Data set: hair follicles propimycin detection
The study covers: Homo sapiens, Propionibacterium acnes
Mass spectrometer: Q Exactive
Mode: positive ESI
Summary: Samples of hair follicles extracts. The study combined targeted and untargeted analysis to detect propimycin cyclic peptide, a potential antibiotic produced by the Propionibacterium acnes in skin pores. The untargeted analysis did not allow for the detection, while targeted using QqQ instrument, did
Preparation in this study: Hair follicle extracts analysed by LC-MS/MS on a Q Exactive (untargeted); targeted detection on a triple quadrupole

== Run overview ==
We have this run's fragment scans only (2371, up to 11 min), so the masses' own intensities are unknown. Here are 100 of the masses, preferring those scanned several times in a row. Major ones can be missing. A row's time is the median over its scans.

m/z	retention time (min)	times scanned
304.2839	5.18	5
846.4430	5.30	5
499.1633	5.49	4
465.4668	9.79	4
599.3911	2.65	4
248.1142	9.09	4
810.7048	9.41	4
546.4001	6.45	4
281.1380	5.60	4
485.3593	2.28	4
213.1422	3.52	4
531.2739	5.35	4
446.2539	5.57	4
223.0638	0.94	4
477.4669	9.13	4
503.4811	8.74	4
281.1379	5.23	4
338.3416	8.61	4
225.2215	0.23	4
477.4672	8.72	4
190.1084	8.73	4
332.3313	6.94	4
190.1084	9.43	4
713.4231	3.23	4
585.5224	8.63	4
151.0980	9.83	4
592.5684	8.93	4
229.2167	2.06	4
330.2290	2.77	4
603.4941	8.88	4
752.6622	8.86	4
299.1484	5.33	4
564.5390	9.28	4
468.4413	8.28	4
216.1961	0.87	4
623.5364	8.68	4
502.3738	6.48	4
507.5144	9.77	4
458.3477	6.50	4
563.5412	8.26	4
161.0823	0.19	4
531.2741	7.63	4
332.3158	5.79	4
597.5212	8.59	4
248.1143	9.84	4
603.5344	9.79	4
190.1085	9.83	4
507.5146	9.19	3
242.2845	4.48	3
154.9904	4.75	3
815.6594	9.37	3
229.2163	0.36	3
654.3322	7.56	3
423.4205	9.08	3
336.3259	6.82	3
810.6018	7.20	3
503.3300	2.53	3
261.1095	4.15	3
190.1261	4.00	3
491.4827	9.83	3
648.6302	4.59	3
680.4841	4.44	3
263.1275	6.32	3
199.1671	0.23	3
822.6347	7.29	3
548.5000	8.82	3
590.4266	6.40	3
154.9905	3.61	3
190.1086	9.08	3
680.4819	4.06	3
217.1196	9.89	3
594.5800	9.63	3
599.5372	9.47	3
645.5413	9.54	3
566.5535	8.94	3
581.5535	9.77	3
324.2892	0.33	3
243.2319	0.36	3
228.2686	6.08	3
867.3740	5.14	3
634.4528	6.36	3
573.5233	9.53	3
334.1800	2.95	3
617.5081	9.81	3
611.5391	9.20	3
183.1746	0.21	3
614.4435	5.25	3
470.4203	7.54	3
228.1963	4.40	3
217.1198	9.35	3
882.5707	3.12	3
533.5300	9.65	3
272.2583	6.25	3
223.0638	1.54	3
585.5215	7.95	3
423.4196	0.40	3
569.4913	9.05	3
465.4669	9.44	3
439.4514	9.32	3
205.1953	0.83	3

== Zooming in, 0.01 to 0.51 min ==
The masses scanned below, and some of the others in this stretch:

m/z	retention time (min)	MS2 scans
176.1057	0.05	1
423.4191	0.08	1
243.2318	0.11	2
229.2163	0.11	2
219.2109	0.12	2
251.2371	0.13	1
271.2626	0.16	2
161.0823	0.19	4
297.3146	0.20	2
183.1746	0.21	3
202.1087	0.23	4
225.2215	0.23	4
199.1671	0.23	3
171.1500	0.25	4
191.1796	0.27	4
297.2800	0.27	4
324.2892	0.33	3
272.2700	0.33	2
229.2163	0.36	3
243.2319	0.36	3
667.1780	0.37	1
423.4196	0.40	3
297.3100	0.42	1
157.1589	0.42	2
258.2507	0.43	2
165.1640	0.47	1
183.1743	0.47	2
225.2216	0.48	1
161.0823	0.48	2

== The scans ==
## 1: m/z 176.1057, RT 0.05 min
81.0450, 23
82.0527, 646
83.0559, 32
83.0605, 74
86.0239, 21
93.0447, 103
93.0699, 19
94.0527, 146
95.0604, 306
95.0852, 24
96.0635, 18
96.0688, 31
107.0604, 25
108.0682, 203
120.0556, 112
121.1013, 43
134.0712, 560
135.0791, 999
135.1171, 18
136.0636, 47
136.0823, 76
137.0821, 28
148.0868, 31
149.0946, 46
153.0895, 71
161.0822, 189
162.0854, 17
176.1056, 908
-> Best ion formula, uncertain: C9H15NNaO+. This ion alone may not settle the call.
Annotated peaks:
m/z 176.1056 precursor
m/z 149.0946 C8H14NaO+ (HCN lost)
m/z 135.0791 C7H12NaO+ (C2H3N lost)

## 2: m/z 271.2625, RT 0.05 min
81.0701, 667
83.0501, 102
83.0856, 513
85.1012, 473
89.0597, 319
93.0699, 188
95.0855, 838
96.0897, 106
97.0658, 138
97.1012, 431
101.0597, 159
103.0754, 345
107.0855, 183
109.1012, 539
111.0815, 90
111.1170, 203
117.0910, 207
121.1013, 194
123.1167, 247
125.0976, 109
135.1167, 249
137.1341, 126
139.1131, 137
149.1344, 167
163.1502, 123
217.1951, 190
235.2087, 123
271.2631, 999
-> Ion C17H35O2+, likely [M+H]+ of C17H34O2; structure open. Class: Fatty Acyls.
Annotated peaks:
m/z 271.2631 precursor
m/z 117.0910 C6H13O2+ (C11H22 lost)
m/z 111.1170 C8H15+ (C9H20O2 lost)
m/z 109.1012 C8H13+
m/z 107.0855 C8H11+
m/z 103.0754 C5H11O2+ (C12H24 lost)
m/z 101.0597 C5H9O2+ (C12H26 lost)
m/z 97.1012 C7H13+ (C10H22O2 lost)
m/z 97.0658 C6H9O+
m/z 95.0855 C7H11+
m/z 93.0699 C7H9+
m/z 85.1012 C6H13+ (C11H22O2 lost)
m/z 83.0856 C6H11+ (C11H24O2 lost)
m/z 83.0501 C5H7O+
m/z 81.0701 C6H9+

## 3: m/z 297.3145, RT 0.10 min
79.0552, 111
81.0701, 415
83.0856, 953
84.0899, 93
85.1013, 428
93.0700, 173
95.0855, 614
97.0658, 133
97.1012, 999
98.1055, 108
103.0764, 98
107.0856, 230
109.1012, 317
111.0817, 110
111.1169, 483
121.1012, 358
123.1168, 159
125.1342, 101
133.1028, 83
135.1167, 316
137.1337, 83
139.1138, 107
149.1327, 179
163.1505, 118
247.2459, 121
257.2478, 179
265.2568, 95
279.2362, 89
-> Best ion formula, uncertain: C20H41O+.
Annotated peaks:
m/z 111.1169 C8H15+ (C12H26O lost)
m/z 109.1012 C8H13+
m/z 97.1012 C7H13+
m/z 95.0855 C7H11+
m/z 85.1013 C6H13+
m/z 83.0856 C6H11+
m/z 81.0701 C6H9+

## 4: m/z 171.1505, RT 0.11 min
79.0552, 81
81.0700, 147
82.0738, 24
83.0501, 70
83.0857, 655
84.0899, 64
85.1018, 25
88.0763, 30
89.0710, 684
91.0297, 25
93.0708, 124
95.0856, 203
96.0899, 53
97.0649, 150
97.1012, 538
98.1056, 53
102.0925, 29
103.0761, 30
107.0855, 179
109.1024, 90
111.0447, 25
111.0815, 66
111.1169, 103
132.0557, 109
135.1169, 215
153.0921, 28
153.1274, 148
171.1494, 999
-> Ion C9H19N2O+, likely [M+H]+ of C9H18N2O; structure open.
Annotated peaks:
m/z 171.1494 precursor
m/z 111.1169 C8H15+ (CH4N2O lost)
m/z 111.0815 C7H11O+ (C2H8N2 lost)
m/z 107.0855 C8H11+
m/z 97.1012 C7H13+ (C2H6N2O lost)
m/z 97.0649 C6H9O+ (C3H10N2 lost)
m/z 95.0856 C7H11+ (C2H8N2O lost)
m/z 93.0708 C7H9+
m/z 89.0710 C3H9N2O+ (C6H10 lost)
m/z 88.0763 C4H10NO+ (C5H9N lost)
m/z 83.0857 C6H11+ (C3H8N2O lost)
m/z 83.0501 C5H7O+ (C4H12N2 lost)
m/z 81.0700 C6H9+ (C3H10N2O lost)
m/z 79.0552 C6H7+

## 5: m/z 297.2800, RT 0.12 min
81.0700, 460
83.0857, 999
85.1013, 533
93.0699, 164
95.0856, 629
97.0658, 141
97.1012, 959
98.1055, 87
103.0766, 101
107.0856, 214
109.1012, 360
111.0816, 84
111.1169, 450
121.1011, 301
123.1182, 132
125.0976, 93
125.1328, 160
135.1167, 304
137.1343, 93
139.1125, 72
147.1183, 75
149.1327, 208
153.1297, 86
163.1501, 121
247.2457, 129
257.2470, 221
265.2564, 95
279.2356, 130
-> Ion formula C19H37O2+; adduct and structure open. Class: Fatty Acyls.
Annotated peaks:
m/z 257.2470 C16H33O2+ (C3H4 lost)
m/z 149.1327 C11H17+
m/z 139.1125 C9H15O+ (C10H22O lost)
m/z 125.1328 C9H17+ (C10H20O2 lost)
m/z 111.1169 C8H15+ (C11H22O2 lost)
m/z 109.1012 C8H13+ (C11H24O2 lost)
m/z 107.0856 C8H11+
m/z 97.1012 C7H13+
m/z 97.0658 C6H9O+
m/z 95.0856 C7H11+
m/z 93.0699 C7H9+
m/z 85.1013 C6H13+
m/z 83.0857 C6H11+
m/z 81.0700 C6H9+

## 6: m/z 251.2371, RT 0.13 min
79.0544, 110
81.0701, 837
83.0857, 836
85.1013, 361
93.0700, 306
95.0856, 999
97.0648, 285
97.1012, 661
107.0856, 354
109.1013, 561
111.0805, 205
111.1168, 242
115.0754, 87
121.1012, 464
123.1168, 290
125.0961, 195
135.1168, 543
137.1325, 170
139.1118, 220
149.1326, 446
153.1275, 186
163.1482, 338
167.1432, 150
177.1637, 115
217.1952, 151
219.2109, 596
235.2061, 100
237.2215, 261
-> Probably FA 16:1 methyl ester, C17H32O2, as [M+H-H2O]+.
Annotated peaks:
m/z 237.2215 C16H29O+ (CH2 lost)
m/z 235.2061 C16H27O+ (CH4 lost)
m/z 219.2109 C16H27+ (CH4O lost)
m/z 217.1952 C16H25+
m/z 177.1637 C13H21+ (C4H10O lost)
m/z 167.1432 C11H19O+ (C6H12 lost)
m/z 163.1482 C12H19+ (C5H12O lost)
m/z 153.1275 C10H17O+ (C7H14 lost)
m/z 149.1326 C11H17+ (C6H14O lost)
m/z 139.1118 C9H15O+ (C8H16 lost)
m/z 137.1325 C10H17+ (C7H14O lost)
m/z 125.0961 C8H13O+ (C9H18 lost)
m/z 111.1168 C8H15+ (C9H16O lost)
m/z 111.0805 C7H11O+ (C10H20 lost)
m/z 109.1013 C8H13+ (C9H18O lost)
m/z 107.0856 C8H11+ (C9H20O lost)
m/z 97.1012 C7H13+ (C10H18O lost)
m/z 97.0648 C6H9O+ (C11H22 lost)
m/z 95.0856 C7H11+ (C10H20O lost)
m/z 93.0700 C7H9+ (C10H22O lost)
m/z 85.1013 C6H13+ (C11H18O lost)
m/z 83.0857 C6H11+ (C11H20O lost)
m/z 81.0701 C6H9+ (C11H22O lost)
m/z 79.0544 C6H7+ (C11H24O lost)

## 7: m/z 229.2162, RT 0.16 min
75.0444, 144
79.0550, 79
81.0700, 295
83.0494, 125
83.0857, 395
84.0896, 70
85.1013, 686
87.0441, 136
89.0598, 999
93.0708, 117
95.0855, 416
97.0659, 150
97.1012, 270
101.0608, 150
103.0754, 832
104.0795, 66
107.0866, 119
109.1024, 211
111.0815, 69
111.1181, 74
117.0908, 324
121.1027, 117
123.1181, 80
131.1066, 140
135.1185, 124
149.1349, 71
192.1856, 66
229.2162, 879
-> Ion C14H29O2+, likely [M+H]+ of C14H28O2; structure open. Class: Fatty Acyls.
Ranked candidates for C14H28O2 [M+H]+:
Ethyl dodecanoate, CCCCCCCCCCCC(=O)OCC: 8%
Myristic acid, CCCCCCCCCCCCCC(=O)O: 7%
not listed: 85%
Annotated peaks:
m/z 229.2162 precursor
m/z 131.1066 C7H15O2+ (C7H14 lost)
m/z 117.0908 C6H13O2+ (C8H16 lost)
m/z 111.0815 C7H11O+
m/z 107.0866 C8H11+
m/z 103.0754 C5H11O2+ (C9H18 lost)
m/z 97.1012 C7H13+ (C7H16O2 lost)
m/z 95.0855 C7H11+
m/z 93.0708 C7H9+
m/z 87.0441 C4H7O2+ (C10H22 lost)
m/z 85.1013 C6H13+ (C8H16O2 lost)
m/z 83.0857 C6H11+ (C8H18O2 lost)
m/z 83.0494 C5H7O+
m/z 81.0700 C6H9+
m/z 79.0550 C6H7+
m/z 75.0444 C3H7O2+ (C11H22 lost)

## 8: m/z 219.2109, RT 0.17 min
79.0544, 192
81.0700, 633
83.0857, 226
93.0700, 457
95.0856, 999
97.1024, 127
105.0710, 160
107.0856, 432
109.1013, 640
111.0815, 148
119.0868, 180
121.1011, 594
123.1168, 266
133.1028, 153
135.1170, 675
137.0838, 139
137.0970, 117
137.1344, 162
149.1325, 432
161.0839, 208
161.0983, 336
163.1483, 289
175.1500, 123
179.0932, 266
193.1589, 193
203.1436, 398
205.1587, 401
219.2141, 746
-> Ion formula C16H27+; adduct and structure open.
Annotated peaks:
m/z 163.1483 C12H19+ (C4H8 lost)
m/z 149.1325 C11H17+ (C5H10 lost)
m/z 109.1013 C8H13+ (C8H14 lost)
m/z 107.0856 C8H11+ (C8H16 lost)
m/z 95.0856 C7H11+ (C9H16 lost)
m/z 93.0700 C7H9+ (C9H18 lost)
m/z 83.0857 C6H11+ (C10H16 lost)
m/z 81.0700 C6H9+ (C10H18 lost)
m/z 79.0544 C6H7+ (C10H20 lost)

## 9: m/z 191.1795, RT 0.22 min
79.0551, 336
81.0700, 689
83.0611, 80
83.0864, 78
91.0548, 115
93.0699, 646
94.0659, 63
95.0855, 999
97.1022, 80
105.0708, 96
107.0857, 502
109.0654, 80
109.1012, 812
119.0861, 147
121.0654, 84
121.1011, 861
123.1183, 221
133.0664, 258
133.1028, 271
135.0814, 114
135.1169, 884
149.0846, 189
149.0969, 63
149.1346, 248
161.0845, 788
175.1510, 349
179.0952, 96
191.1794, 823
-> Ion formula C14H23+; adduct and structure open.
Annotated peaks:
m/z 191.1794 precursor
m/z 119.0861 C9H11+ (C5H12 lost)
m/z 109.1012 C8H13+ (C6H10 lost)
m/z 107.0857 C8H11+ (C6H12 lost)
m/z 105.0708 C8H9+ (C6H14 lost)
m/z 97.1022 C7H13+ (C7H10 lost)
m/z 95.0855 C7H11+ (C7H12 lost)
m/z 93.0699 C7H9+ (C7H14 lost)
m/z 91.0548 C7H7+ (C7H16 lost)
m/z 83.0864 C6H11+ (C8H12 lost)
m/z 81.0700 C6H9+ (C8H14 lost)
m/z 79.0551 C6H7+ (C8H16 lost)

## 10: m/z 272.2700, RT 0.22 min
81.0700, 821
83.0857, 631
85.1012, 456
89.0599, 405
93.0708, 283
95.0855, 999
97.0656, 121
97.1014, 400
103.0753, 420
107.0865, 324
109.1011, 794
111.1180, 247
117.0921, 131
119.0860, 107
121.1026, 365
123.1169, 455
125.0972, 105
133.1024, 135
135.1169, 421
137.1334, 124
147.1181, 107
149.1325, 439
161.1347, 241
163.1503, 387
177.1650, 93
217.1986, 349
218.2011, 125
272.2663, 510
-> Ranked ion formulas (unconfirmed): C15H34N3O+, score 0.11. Small ions: 97.1014 C7H13+, 85.1012 C6H13+, 83.0857 C6H11+.

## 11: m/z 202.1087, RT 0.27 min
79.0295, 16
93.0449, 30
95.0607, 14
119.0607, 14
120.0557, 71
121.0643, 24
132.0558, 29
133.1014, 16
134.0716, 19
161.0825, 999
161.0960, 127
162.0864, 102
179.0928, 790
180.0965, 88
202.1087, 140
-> Ion formula C10H12N5+; adduct and structure open.

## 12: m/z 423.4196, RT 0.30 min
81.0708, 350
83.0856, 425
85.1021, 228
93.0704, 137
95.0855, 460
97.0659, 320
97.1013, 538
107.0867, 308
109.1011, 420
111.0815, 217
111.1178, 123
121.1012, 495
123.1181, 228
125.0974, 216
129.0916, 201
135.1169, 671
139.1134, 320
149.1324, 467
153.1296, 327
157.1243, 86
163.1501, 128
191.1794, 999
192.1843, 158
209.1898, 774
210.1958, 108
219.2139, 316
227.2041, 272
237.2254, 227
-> Ion C28H55O2+, likely [M+H]+ of C28H54O2; structure open.
Annotated peaks:
m/z 209.1898 C14H25O+
m/z 191.1794 C14H23+
m/z 149.1324 C11H17+
m/z 129.0916 C7H13O2+
m/z 111.1178 C8H15+
m/z 109.1011 C8H13+
m/z 97.1013 C7H13+
m/z 95.0855 C7H11+
m/z 93.0704 C7H9+
m/z 85.1021 C6H13+
m/z 83.0856 C6H11+
m/z 81.0708 C6H9+

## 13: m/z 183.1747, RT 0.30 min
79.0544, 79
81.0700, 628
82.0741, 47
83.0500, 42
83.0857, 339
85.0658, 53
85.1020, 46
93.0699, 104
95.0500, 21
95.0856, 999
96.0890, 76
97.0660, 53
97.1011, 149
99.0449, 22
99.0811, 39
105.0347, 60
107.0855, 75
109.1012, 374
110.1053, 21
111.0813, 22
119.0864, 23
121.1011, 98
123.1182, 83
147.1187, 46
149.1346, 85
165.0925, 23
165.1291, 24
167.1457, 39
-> Ion C12H23O+, likely [M+H]+ of C12H22O; structure open.
Ranked candidates for C12H22O [M+H]+:
Cyclododecanone, O=C1CCCCCCCCCCC1: 6%
dodec-8-enal, CCCC=CCCCCCCC=O: 4%
not listed: 90%
Annotated peaks:
m/z 109.1012 C8H13+ (C4H10O lost)
m/z 97.1011 C7H13+ (C5H10O lost)
m/z 95.0856 C7H11+ (C5H12O lost)
m/z 93.0699 C7H9+
m/z 85.1020 C6H13+ (C6H10O lost)
m/z 85.0658 C5H9O+ (C7H14 lost)
m/z 83.0857 C6H11+ (C6H12O lost)
m/z 83.0500 C5H7O+ (C7H16 lost)
m/z 81.0700 C6H9+ (C6H14O lost)
m/z 79.0544 C6H7+

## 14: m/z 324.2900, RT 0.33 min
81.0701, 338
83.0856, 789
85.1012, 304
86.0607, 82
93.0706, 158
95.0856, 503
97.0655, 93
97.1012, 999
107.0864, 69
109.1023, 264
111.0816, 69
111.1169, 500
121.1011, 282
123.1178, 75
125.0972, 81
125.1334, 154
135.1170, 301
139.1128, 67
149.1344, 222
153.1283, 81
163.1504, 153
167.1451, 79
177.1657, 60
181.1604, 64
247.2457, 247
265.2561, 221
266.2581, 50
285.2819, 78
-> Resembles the [M+H]+ spectrum of FA 18:1 amide (m/z 282.2791); the precursor differs by +C2H2O. That gives C20H37NO2 ([M+H]+). The scaffold is a hypothesis.
Annotated peaks:
m/z 153.1283 C10H17O+ (C10H21NO lost)
m/z 139.1128 C9H15O+ (C11H23NO lost)
m/z 125.1334 C9H17+ (C11H21NO2 lost)
m/z 125.0972 C8H13O+ (C12H25NO lost)
m/z 111.1169 C8H15+
m/z 107.0864 C8H11+
m/z 97.1012 C7H13+
m/z 97.0655 C6H9O+
m/z 95.0856 C7H11+
m/z 93.0706 C7H9+
m/z 86.0607 C4H8NO+
m/z 85.1012 C6H13+
m/z 83.0856 C6H11+
m/z 81.0701 C6H9+

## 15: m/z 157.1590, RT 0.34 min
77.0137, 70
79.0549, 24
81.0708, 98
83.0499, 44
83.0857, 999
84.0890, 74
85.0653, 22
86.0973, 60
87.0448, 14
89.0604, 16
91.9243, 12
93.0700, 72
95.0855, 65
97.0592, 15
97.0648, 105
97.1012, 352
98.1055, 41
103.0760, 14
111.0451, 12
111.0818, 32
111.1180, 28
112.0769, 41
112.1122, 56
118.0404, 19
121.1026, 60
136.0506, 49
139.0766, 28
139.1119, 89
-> Ion C10H21O+, likely [M+H]+ of C10H20O; structure open.
Annotated peaks:
m/z 97.1012 C7H13+ (C3H8O lost)
m/z 95.0855 C7H11+
m/z 83.0857 C6H11+ (C4H10O lost)
m/z 81.0708 C6H9+

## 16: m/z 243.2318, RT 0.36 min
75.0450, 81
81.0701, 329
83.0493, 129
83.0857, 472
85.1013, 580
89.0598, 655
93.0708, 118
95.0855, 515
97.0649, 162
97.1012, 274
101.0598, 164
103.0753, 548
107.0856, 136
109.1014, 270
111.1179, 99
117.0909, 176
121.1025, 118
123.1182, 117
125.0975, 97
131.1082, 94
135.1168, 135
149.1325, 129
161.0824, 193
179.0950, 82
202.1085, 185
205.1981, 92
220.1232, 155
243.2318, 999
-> Tentatively the lipid FA 15:0 (C15H30O2, [M+H]+).
Annotated peaks:
m/z 243.2318 precursor
m/z 117.0909 C6H13O2+ (C9H18 lost)
m/z 109.1014 C8H13+
m/z 107.0856 C8H11+
m/z 103.0753 C5H11O2+ (C10H20 lost)
m/z 101.0598 C5H9O2+ (C10H22 lost)
m/z 97.1012 C7H13+ (C8H18O2 lost)
m/z 97.0649 C6H9O+
m/z 95.0855 C7H11+
m/z 93.0708 C7H9+
m/z 85.1013 C6H13+ (C9H18O2 lost)
m/z 83.0857 C6H11+ (C9H20O2 lost)
m/z 83.0493 C5H7O+
m/z 81.0701 C6H9+
m/z 75.0450 C3H7O2+ (C12H24 lost)

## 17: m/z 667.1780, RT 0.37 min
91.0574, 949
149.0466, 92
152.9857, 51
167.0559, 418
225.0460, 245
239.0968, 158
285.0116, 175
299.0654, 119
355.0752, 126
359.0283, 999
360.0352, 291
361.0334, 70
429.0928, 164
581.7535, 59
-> Reads as siloxane background ion.

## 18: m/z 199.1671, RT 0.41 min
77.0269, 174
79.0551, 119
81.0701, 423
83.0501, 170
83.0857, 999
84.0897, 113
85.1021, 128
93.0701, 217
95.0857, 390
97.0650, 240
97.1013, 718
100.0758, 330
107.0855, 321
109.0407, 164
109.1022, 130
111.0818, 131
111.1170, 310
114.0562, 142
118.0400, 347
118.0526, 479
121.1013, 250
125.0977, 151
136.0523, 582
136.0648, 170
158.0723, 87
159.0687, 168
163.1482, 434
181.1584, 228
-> No confident match or formula.

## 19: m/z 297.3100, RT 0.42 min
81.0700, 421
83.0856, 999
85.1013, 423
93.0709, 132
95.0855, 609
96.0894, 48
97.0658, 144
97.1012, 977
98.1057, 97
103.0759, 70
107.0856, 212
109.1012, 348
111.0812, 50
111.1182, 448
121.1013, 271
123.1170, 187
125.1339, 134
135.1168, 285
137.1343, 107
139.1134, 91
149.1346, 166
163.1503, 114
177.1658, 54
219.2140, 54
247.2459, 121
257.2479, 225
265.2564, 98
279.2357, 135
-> Small ions: 97.1012 C7H13+, 97.0658 C6H9O+, 95.0855 C7H11+, 93.0709 C7H9+, 85.1013 C6H13+, 83.0856 C6H11+, 81.0700 C6H9+.

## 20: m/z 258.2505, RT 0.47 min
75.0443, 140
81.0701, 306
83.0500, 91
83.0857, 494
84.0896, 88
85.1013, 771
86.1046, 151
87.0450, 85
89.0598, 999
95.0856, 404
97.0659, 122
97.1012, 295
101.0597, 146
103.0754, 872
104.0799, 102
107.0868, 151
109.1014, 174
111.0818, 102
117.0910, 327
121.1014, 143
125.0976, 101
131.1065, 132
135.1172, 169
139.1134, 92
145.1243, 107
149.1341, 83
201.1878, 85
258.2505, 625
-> Ion formula C16H33O2+; adduct and structure open. What was isolated is the M+1 isotope of that ion.

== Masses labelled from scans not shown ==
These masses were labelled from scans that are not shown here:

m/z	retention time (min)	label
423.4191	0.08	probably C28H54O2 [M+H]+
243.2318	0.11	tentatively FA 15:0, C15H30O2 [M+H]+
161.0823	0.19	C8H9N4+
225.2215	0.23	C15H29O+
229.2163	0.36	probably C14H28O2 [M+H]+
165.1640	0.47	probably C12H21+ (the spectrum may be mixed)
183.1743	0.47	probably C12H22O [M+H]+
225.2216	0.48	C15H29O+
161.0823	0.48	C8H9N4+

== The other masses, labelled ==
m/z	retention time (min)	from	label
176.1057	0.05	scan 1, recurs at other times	tentatively C9H15NNaO+ (perhaps background, or a peak's tail)
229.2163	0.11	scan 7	probably C14H28O2 [M+H]+
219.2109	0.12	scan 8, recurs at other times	C16H27+ (perhaps background, or a peak's tail)
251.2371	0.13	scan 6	likely FA 16:1 methyl ester, C17H32O2 [M+H-H2O]+
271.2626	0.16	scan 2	probably C17H34O2 [M+H]+
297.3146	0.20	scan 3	tentatively C20H41O+
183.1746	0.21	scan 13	probably C12H22O [M+H]+
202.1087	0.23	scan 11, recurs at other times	probably C10H12N5+ (perhaps background, or a peak's tail)
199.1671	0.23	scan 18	not assigned
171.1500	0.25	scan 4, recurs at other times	probably C9H18N2O [M+H]+ (perhaps background, or a peak's tail)
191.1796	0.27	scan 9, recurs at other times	C14H23+ (perhaps background, or a peak's tail)
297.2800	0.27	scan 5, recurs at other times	C19H37O2+ (perhaps background, or a peak's tail)
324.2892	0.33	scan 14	probably C20H37NO2 [M+H]+
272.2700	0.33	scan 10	not assigned
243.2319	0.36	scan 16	tentatively FA 15:0, C15H30O2 [M+H]+
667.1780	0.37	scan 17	probably a siloxane background ion
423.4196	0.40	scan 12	probably C28H54O2 [M+H]+
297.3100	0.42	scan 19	not assigned
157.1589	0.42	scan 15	probably C10H20O [M+H]+
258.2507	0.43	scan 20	perhaps an isotope peak of C16H33O2+